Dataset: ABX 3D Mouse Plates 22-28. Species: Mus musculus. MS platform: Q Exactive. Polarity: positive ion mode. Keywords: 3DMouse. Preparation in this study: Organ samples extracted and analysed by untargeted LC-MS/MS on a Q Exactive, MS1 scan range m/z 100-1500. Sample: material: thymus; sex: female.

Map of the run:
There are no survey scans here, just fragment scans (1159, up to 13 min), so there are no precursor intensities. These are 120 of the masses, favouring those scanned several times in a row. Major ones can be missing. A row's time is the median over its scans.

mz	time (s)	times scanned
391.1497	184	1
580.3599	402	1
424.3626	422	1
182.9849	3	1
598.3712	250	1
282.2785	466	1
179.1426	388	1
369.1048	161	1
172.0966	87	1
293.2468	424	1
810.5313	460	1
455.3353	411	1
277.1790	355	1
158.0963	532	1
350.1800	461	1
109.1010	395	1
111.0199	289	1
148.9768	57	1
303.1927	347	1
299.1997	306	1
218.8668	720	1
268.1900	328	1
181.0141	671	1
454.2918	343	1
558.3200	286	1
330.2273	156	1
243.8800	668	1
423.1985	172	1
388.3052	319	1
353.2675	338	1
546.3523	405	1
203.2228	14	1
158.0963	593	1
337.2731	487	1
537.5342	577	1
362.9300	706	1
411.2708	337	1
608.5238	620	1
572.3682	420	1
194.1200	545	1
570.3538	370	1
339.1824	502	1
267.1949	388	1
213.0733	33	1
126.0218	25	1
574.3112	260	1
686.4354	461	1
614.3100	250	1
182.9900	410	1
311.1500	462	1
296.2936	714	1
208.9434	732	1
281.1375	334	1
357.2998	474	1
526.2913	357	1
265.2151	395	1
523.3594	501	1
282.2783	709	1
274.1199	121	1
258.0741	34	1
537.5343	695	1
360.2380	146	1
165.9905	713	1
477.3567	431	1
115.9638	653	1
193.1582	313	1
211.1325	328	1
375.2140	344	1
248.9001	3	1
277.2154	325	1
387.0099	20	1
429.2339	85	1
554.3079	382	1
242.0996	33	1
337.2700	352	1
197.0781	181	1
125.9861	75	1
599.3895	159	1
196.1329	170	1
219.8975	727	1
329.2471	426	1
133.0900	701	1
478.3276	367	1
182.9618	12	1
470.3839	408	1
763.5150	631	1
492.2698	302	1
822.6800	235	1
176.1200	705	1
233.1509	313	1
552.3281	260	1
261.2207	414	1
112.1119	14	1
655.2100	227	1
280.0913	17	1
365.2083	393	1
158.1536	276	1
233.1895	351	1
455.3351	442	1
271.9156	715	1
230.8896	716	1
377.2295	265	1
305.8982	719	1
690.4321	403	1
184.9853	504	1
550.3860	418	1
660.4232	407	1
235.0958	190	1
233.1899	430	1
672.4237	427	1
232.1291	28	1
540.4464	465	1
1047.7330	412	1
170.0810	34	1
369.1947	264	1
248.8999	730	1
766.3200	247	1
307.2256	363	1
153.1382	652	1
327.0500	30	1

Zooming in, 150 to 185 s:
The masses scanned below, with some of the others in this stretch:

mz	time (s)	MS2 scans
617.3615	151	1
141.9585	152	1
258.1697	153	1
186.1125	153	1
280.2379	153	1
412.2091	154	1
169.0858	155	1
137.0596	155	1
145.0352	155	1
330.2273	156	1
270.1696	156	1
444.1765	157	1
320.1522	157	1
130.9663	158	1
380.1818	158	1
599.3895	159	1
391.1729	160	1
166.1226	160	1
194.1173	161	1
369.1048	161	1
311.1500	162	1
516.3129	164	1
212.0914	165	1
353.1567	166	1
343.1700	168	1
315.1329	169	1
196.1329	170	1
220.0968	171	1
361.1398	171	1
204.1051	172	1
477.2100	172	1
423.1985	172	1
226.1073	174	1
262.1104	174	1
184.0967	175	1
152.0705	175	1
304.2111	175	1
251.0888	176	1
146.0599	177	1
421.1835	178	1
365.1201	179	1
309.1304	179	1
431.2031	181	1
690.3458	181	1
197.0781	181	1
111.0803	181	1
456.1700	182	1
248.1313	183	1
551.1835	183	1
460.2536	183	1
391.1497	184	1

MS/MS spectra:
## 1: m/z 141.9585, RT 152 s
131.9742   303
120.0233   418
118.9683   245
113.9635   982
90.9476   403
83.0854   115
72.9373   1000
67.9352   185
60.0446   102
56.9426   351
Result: Reads as inorganic or metal-containing ion. Confidence 0.80.

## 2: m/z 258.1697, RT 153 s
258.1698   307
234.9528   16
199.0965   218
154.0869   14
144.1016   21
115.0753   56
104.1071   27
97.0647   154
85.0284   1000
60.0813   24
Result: [M+H]+ of CAR 6:1, C13H23NO4 (rule-based lipid annotation).
Peak assignments: 258.1698 C13H24NO4+ precursor | 199.0965 C10H15O4+ loss of C3H9N | 115.0753 C6H11O2+ | 97.0647 C6H9O+ | 85.0284 C4H5O2+

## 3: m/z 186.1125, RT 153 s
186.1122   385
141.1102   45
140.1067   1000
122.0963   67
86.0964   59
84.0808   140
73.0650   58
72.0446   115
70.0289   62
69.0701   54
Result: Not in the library, but it fragments like 2-methyl-2-(piperidin-1-yl)propanoic acid (CC(C)(C(=O)O)N1CCCCC1) offset by +13.9793 = +O -H2. Formula C9H15NO3, [M+H]+. Treat the relationship as a lead only.
Peak assignments: 186.1122 C9H16NO3+ precursor | 140.1067 C8H14NO+ loss of CH2O2 | 86.0964 C5H12N+ | 84.0808 C5H10N+ | 72.0446 C3H6NO+ | 70.0289 C3H4NO+ | 69.0701 C5H9+

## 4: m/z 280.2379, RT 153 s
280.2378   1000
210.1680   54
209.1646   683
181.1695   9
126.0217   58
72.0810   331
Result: Best ion formula, uncertain: C16H30N3O+. Confidence 0.58.
Peak assignments: 280.2378 C16H30N3O+ precursor | 209.1646 C12H21N2O+ loss of C4H9N | 72.0810 C4H10N+

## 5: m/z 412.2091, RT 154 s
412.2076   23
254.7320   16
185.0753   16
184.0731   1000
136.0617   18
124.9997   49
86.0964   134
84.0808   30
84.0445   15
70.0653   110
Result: Likely formula C17H34NO8P ([M+H]+, ion C17H35NO8P+). Confidence 0.74.
Peak assignments: 412.2076 C17H35NO8P+ precursor | 184.0731 C5H15NO4P+ | 124.9997 C2H6O4P+ | 86.0964 C5H12N+ | 70.0653 C4H8N+

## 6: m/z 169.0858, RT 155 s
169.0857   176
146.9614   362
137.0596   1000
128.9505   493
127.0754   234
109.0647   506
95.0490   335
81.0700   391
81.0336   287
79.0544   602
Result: Best ion formula, uncertain: C9H13O3+. Confidence 0.78.
Peak assignments: 169.0857 C9H13O3+ precursor | 137.0596 C8H9O2+ loss of CH4O | 127.0754 C7H11O2+ loss of C2H2O | 109.0647 C7H9O+ loss of C2H4O2 | 95.0490 C6H7O+ loss of C3H6O2 | 81.0700 C6H9+ loss of C3H4O3 | 81.0336 C5H5O+ loss of C4H8O2 | 79.0544 C6H7+ loss of C3H6O3

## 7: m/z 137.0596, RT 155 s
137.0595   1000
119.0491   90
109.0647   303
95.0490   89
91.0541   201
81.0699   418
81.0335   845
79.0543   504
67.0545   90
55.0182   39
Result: Composition C8H9O2+; not identified further. Confidence 1.00.
Peak assignments: 137.0595 C8H9O2+ precursor | 119.0491 C8H7O+ loss of H2O | 109.0647 C7H9O+ loss of CO | 95.0490 C6H7O+ loss of C2H2O | 91.0541 C7H7+ loss of CH2O2 | 81.0699 C6H9+ loss of C2O2 | 81.0335 C5H5O+ loss of C3H4O | 79.0543 C6H7+ loss of C2H2O2 | 67.0545 C5H7+ loss of C3H2O2 | 55.0182 C3H3O+ loss of C5H6O

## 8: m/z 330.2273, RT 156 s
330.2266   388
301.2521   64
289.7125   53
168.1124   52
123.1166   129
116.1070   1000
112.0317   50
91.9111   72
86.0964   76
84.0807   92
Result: Likely formula C17H31NO5 ([M+H]+, ion C17H32NO5+). Confidence 0.92.
Candidates for C17H31NO5 [M+H]+, with the chance of each: 9% COCCN1C(C)(C)CC(OC(=O)CCCC(=O)O)CC1(C)C (in silico) | 6% COCCN1C(C)(C)CC(OC(=O)CCC(=O)OC)CC1(C)C (in silico) | 85% something else
Peak assignments: 330.2266 C17H32NO5+ precursor | 123.1166 C9H15+ | 116.1070 C6H14NO+ | 86.0964 C5H12N+ | 84.0807 C5H10N+

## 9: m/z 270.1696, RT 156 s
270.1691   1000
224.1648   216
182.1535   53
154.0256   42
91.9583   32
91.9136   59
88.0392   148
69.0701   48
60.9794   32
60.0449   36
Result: Composition C14H24NO4+; not identified further. Confidence 0.99.
Candidates for C14H23NO4 [M+H]+, with the chance of each: 24% CC(C)=CCCC(C)=CCNC(CC(=O)O)C(=O)O | 15% CCCCCC=CC=CCNC(CC(=O)O)C(=O)O | 4% CC1C(N(CC(=O)O)CC(=O)O)CC2CC1C2(C)C | 57% something else
Peak assignments: 270.1691 C14H24NO4+ precursor | 224.1648 C13H22NO2+ loss of CH2O2 | 182.1535 C11H20NO+ loss of C3H4O3 | 154.0256 C7H6O4+• | 88.0392 C3H6NO2+ | 69.0701 C5H9+ | 60.0449 C2H6NO+

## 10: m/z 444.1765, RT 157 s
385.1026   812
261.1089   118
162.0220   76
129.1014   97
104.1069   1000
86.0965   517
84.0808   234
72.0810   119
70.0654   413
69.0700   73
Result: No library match. Formula: undetermined. Losses from the precursor: C3H9N to 385.1026. Fragments with one fitting formula: 104.1069 C5H14NO+, 86.0965 C5H12N+, 84.0808 C5H10N+, 72.0810 C4H10N+, 70.0654 C4H8N+, 69.0700 C5H9+.

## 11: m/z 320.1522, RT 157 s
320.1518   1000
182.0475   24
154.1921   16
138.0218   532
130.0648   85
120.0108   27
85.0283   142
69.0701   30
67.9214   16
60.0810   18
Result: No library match. Ranked ion formulas (unconfirmed): C14H26NO5S+, score 0.82. Top candidate: [M+H]+ of C14H25NO5S. Under C14H26NO5S+: peaks explained: 182.0475 C5H12NO4S+, 138.0218 C3H8NO3S+, 130.0648 C9H8N+, 120.0108 C3H6NO2S+, 85.0283 C4H5O2+, 69.0701 C5H9+.

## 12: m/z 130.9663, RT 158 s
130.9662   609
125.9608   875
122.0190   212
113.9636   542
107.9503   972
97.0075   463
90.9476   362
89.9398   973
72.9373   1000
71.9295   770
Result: Reads as iron adduct ion (FeC2H5NO2+). Confidence 0.97.

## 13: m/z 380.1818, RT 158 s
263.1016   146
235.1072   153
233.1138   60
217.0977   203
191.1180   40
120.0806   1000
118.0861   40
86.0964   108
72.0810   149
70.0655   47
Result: [M+H]+ of C18H25N3O6; probably Phe-Asp-Val, CC(C)C(NC(=O)C(CC(=O)O)NC(=O)C(N)Cc1ccccc1)C(=O)O or a near isomer. Confidence 0.70. Class: Carboxylic acids and derivatives.
Peak assignments: 263.1016 C13H15N2O4+ | 235.1072 C12H15N2O3+ | 233.1138 C9H17N2O5+ | 217.0977 C12H13N2O2+ | 120.0806 C8H10N+ | 118.0861 C5H12NO2+ | 86.0964 C5H12N+ | 72.0810 C4H10N+ | 70.0655 C4H8N+

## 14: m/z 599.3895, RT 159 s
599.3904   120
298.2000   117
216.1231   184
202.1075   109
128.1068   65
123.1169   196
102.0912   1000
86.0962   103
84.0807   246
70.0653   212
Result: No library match. Ranked ion formulas (unconfirmed): C31H55N2O9+, score 0.48. Fragments with one fitting formula: 128.1068 C7H14NO+, 123.1169 C9H15+, 102.0912 C5H12NO+, 86.0962 C5H12N+, 84.0807 C5H10N+, 70.0653 C4H8N+.

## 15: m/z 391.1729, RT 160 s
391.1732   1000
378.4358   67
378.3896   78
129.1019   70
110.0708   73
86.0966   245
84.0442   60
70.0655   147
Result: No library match. Formula: undetermined. Fragments with one fitting formula: 129.1019 C6H13N2O+, 110.0708 C5H8N3+, 86.0966 C5H12N+, 84.0442 C4H6NO+, 70.0655 C4H8N+.

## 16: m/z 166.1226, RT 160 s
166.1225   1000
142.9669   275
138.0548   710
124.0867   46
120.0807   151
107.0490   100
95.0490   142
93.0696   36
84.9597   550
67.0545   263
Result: Best ion formula, uncertain: C10H16NO+. This spectrum alone may not be enough to confirm it.

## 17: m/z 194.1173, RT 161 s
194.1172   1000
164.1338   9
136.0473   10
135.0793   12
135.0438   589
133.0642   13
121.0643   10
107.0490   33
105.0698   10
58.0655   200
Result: [M]+ of C11H16NO2; best candidate, uncertain: (4-carboxyphenyl)methyl-trimethylazanium, C[N+](C)(C)Cc1ccc(C(=O)O)cc1. Confidence 0.57.
Candidates for C11H16NO2 [M]+, with the chance of each: 57% (4-carboxyphenyl)methyl-trimethylazanium, C[N+](C)(C)Cc1ccc(C(=O)O)cc1 | 6% (3-carboxyphenyl)methyl-trimethylazanium, C[N+](C)(C)Cc1cccc(C(=O)O)c1 | 37% something else
Peak assignments: 194.1172 C11H16NO2+ precursor | 135.0438 C8H7O2+ loss of C3H9N | 107.0490 C7H7O+ loss of C4H9NO | 58.0655 C3H8N+

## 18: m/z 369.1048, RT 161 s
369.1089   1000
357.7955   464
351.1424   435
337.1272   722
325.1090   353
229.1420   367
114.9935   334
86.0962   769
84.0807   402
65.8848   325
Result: Best ion formula, uncertain: C17H18N2NaO6+. This ion alone may not settle the call.

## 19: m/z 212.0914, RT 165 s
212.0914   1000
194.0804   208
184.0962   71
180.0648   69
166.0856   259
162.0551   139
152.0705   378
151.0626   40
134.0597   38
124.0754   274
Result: Likely formula C10H13NO4 ([M+H]+, ion C10H14NO4+). Confidence 0.98.
Peak assignments: 212.0914 C10H14NO4+ precursor | 194.0804 C10H12NO3+ loss of H2O | 184.0962 C9H14NO3+ loss of CO | 180.0648 C9H10NO3+ loss of CH4O | 166.0856 C9H12NO2+ loss of CH2O2 | 162.0551 C9H8NO2+ | 152.0705 C8H10NO2+ loss of C2H4O2 | 151.0626 C8H9NO2+• | 134.0597 C8H8NO+ loss of C2H6O3 | 124.0754 C7H10NO+ loss of C3H4O3

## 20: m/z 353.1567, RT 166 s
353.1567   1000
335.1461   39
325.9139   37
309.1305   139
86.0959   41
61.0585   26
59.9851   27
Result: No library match. Formula: undetermined. Losses from the precursor: H2O to 335.1461. Fragments with one fitting formula: 86.0959 C5H12N+.

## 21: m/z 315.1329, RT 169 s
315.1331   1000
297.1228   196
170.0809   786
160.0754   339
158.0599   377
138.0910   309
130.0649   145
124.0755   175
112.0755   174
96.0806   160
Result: Likely formula C17H18N2O4 ([M+H]+, ion C17H19N2O4+). Confidence 0.87.
Peak assignments: 315.1331 C17H19N2O4+ precursor | 297.1228 C17H17N2O3+ loss of H2O | 170.0809 C8H12NO3+ | 160.0754 C10H10NO+ | 158.0599 C10H8NO+ | 138.0910 C8H12NO+ | 130.0649 C9H8N+ | 124.0755 C7H10NO+ | 112.0755 C6H10NO+ | 96.0806 C6H10N+

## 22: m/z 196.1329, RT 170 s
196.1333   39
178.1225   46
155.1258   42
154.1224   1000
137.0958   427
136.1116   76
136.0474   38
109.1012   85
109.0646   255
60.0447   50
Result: Composition C11H18NO2+; not identified further. Confidence 1.00.
Peak assignments: 196.1333 C11H18NO2+ precursor | 178.1225 C11H16NO+ loss of H2O | 154.1224 C9H16NO+ loss of C2H2O | 137.0958 C9H13O+ loss of C2H5NO | 136.1116 C9H14N+ loss of C2H4O2 | 109.1012 C8H13+ loss of C3H5NO2 | 109.0646 C7H9O+ loss of C4H9NO | 60.0447 C2H6NO+

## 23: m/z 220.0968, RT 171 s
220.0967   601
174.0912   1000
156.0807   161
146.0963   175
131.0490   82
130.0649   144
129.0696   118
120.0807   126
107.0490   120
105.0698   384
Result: Composition C12H14NO3+; not identified further. Confidence 0.99.
Peak assignments: 220.0967 C12H14NO3+ precursor | 174.0912 C11H12NO+ loss of CH2O2 | 156.0807 C11H10N+ loss of CH2O2 + H2O | 146.0963 C10H12N+ loss of C2H2O3 | 131.0490 C9H7O+ loss of C3H7NO2 | 130.0649 C9H8N+ loss of C3H6O3 | 129.0696 C10H9+ loss of C2H5NO3 | 120.0807 C8H10N+ | 107.0490 C7H7O+ | 105.0698 C8H9+

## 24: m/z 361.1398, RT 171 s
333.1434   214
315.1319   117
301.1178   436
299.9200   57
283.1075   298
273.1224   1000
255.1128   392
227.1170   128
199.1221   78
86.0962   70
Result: Likely formula C18H20N2O6 ([M+H]+, ion C18H21N2O6+). Confidence 0.93.
Candidates for C18H20N2O6 [M+H]+, with the chance of each: 9% CC1=C(CCC(=O)O)C(=Cc2[nH]c(C=O)c(C)c2CCC(=O)O)NC1=O (in silico) | 3% Cc1c(-c2[nH]c(C=O)c(CCC(=O)O)c2C)[nH]c(C=O)c1CCC(=O)O (in silico) | 3% Cc1c(C=O)[nH]c(-c2[nH]c(C=O)c(C)c2CCC(=O)O)c1CCC(=O)O (in silico) | 85% something else
Peak assignments: 333.1434 C17H21N2O5+ loss of CO | 301.1178 C16H17N2O4+ loss of C2H4O2 | 283.1075 C16H15N2O3+ loss of C2H6O3 | 273.1224 C15H17N2O3+ loss of C3H4O3 | 255.1128 C15H15N2O2+ | 227.1170 C14H15N2O+ | 199.1221 C13H15N2+ | 86.0962 C5H12N+

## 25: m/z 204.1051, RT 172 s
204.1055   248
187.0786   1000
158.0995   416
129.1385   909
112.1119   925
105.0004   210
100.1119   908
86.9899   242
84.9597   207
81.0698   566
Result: Likely formula C9H17NO2S ([M+H]+, ion C9H18NO2S+). Confidence 0.99. Class: Carboxylic acids and derivatives.
Candidates for C9H17NO2S [M+H]+, with the chance of each: 38% 2-pentyl-1,3-thiazolidine-4-carboxylic acid, CCCCCC1NC(C(=O)O)CS1 | 18% 2-pentan-2-yl-1,3-thiazolidine-4-carboxylic acid, CCCC(C)C1NC(C(=O)O)CS1 | 44% something else
Peak assignments: 204.1055 C9H18NO2S+ precursor | 187.0786 C9H15O2S+ loss of NH3 | 158.0995 C8H16NS+ loss of CH2O2 | 112.1119 C7H14N+ loss of C2H4O2S | 105.0004 C3H5O2S+ loss of C6H13N | 100.1119 C6H14N+ | 86.9899 C3H3OS+ | 81.0698 C6H9+

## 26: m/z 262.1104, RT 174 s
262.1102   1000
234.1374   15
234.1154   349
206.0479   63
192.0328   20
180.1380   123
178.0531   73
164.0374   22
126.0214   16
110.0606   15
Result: Level 4: C11H19NO4S | [M+H]+.
Peak assignments: 262.1102 C11H20NO4S+ precursor | 234.1154 C10H20NO3S+ loss of CO | 206.0479 C7H12NO4S+ loss of C4H8 | 192.0328 C6H10NO4S+ loss of C5H10 | 180.1380 C11H18NO+ loss of H2O3S | 178.0531 C6H12NO3S+ loss of C5H8O | 164.0374 C5H10NO3S+ loss of C6H10O | 126.0214 C2H8NO3S+ | 110.0606 C6H8NO+

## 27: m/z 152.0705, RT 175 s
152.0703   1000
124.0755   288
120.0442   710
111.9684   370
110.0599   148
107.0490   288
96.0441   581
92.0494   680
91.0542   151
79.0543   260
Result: Composition C8H10NO2+; not identified further. Confidence 1.00.
Candidates, with the chance of each: 18% 1,2,3,6-Tetrahydrophthalimide, O=C1NC(=O)C2CC=CCC12 as [M+H]+ | 4% 4-[amino(hydroxy)methyl]-2-methoxyphenol, COc1cc(C(N)O)ccc1O as [M+H-H2O]+ | 78% something else
Peak assignments: 152.0703 C8H10NO2+ precursor | 124.0755 C7H10NO+ loss of CO | 120.0442 C7H6NO+ loss of CH4O | 110.0599 C6H8NO+ loss of C2H2O | 107.0490 C7H7O+ loss of CH3NO | 96.0441 C5H6NO+ loss of C3H4O | 92.0494 C6H6N+ loss of C2H4O2 | 91.0542 C7H7+ loss of CH3NO2 | 79.0543 C6H7+ loss of C2H3NO2

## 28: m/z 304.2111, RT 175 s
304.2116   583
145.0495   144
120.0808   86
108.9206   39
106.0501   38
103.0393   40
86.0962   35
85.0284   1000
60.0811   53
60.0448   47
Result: acylcarnitine; CAR 8:0;O; C15H29NO5; [M+H]+.
Peak assignments: 304.2116 C15H30NO5+ precursor | 145.0495 C6H9O4+ | 120.0808 C8H10N+ | 103.0393 C4H7O3+ | 85.0284 C4H5O2+ | 60.0811 C3H10N+ | 60.0448 C2H6NO+

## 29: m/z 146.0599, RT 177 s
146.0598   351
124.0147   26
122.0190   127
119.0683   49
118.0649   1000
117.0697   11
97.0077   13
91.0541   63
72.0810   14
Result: Composition C9H8NO+; not identified further. Confidence 1.00. Class: Indoles and derivatives.
Peak assignments: 146.0598 C9H8NO+ precursor | 118.0649 C8H8N+ loss of CO | 91.0541 C7H7+ loss of C2HNO

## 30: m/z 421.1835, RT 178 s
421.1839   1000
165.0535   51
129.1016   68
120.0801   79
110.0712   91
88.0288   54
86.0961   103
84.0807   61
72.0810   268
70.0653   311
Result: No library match. Formula: undetermined. Fragments with one fitting formula: 120.0801 C8H10N+, 110.0712 C5H8N3+, 86.0961 C5H12N+, 84.0807 C5H10N+, 72.0810 C4H10N+, 70.0653 C4H8N+.

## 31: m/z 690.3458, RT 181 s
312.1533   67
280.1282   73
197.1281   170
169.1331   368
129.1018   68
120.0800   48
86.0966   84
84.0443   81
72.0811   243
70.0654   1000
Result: Likely formula C32H47N7O10 ([M+H]+, ion C32H48N7O10+). Confidence 0.94.
Candidates for C32H47N7O10 [M+H]+, with the chance of each: 21% CC(C)C(N)C(=O)NC(CC(=O)O)C(=O)N1CCCC1C(=O)NC(C(=O)NC(CC(N)=O)C(=O)NC(Cc1ccccc1)C(=O)O)C(C)C (in silico) | 79% something else
Peak assignments: 280.1282 C13H18N3O4+ | 197.1281 C10H17N2O2+ | 169.1331 C9H17N2O+ | 129.1018 C6H13N2O+ | 120.0800 C8H10N+ | 86.0966 C5H12N+ | 84.0443 C4H6NO+ | 72.0811 C4H10N+ | 70.0654 C4H8N+

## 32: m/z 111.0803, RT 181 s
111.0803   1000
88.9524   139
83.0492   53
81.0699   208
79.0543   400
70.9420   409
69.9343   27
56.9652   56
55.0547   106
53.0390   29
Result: Composition C7H11O+; not identified further. Confidence 0.91.
Peak assignments: 111.0803 C7H11O+ precursor | 83.0492 C5H7O+ loss of C2H4 | 81.0699 C6H9+ loss of CH2O | 79.0543 C6H7+ loss of CH4O | 55.0547 C4H7+ loss of C3H4O | 53.0390 C4H5+ loss of C3H6O

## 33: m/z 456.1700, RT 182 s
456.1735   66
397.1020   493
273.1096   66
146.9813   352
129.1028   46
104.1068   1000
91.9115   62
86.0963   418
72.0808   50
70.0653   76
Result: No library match. Formula: undetermined. Fragments with one fitting formula: 104.1068 C5H14NO+, 86.0963 C5H12N+, 70.0653 C4H8N+.

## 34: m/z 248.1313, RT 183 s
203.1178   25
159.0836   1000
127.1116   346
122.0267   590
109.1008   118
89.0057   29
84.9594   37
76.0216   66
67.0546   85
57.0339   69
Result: Likely formula C11H21NO3S ([M+H]+, ion C11H22NO3S+). Confidence 0.99.
Candidates for C11H21NO3S [M+H]+, with the chance of each: 10% CCCCCC(=O)CCSCC(N)C(=O)O (in silico) | 90% something else
Peak assignments: 159.0836 C8H15OS+ loss of C3H7NO2 | 127.1116 C8H15O+ | 122.0267 C3H8NO2S+ | 109.1008 C8H13+ | 76.0216 C2H6NS+ | 67.0546 C5H7+ | 57.0339 C3H5O+

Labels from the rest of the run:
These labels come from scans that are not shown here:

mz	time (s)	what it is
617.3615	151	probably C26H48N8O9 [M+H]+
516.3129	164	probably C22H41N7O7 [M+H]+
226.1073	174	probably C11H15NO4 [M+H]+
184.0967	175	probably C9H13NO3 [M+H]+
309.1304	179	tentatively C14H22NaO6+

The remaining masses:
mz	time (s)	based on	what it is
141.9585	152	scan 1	probably an inorganic or metal-containing ion
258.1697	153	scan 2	CAR 6:1, C13H23NO4 [M+H]+
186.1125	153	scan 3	probably C9H15NO3 [M+H]+
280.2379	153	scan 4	tentatively C16H30N3O+
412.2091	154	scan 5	probably C17H34NO8P [M+H]+
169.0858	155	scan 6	tentatively C9H13O3+
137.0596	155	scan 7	C8H9O2+
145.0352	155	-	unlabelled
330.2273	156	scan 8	probably C17H31NO5 [M+H]+
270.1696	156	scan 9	C14H24NO4+
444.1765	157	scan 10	unlabelled
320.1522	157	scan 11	unlabelled
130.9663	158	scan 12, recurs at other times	probably an iron adduct ion (perhaps background, or a peak's tail)
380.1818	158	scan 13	likely Phe-Asp-Val or an isomer, C18H25N3O6 [M+H]+
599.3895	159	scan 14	unlabelled
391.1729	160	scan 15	unlabelled
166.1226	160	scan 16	tentatively C10H16NO+
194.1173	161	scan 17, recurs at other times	tentatively (4-carboxyphenyl)methyl-trimethylazanium, C11H16NO2 [M]+, usually a lab contaminant (perhaps background, or a peak's tail)
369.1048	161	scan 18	tentatively C17H18N2NaO6+
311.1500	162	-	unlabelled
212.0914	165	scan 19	probably C10H13NO4 [M+H]+
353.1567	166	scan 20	unlabelled
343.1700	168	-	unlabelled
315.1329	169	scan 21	probably C17H18N2O4 [M+H]+
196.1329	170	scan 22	C11H18NO2+
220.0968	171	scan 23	C12H14NO3+
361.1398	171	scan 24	probably C18H20N2O6 [M+H]+
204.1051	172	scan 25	probably C9H17NO2S [M+H]+
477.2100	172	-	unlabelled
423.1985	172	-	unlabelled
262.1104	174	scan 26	probably C11H19NO4S [M+H]+
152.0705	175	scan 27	C8H10NO2+
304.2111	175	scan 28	CAR 8:0;O, C15H29NO5 [M+H]+
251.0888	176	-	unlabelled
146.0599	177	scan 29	C9H8NO+
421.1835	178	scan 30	unlabelled
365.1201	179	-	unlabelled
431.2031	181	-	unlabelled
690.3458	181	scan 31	probably C32H47N7O10 [M+H]+
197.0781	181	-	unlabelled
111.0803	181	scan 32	C7H11O+
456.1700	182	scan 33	unlabelled
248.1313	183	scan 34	probably C11H21NO3S [M+H]+
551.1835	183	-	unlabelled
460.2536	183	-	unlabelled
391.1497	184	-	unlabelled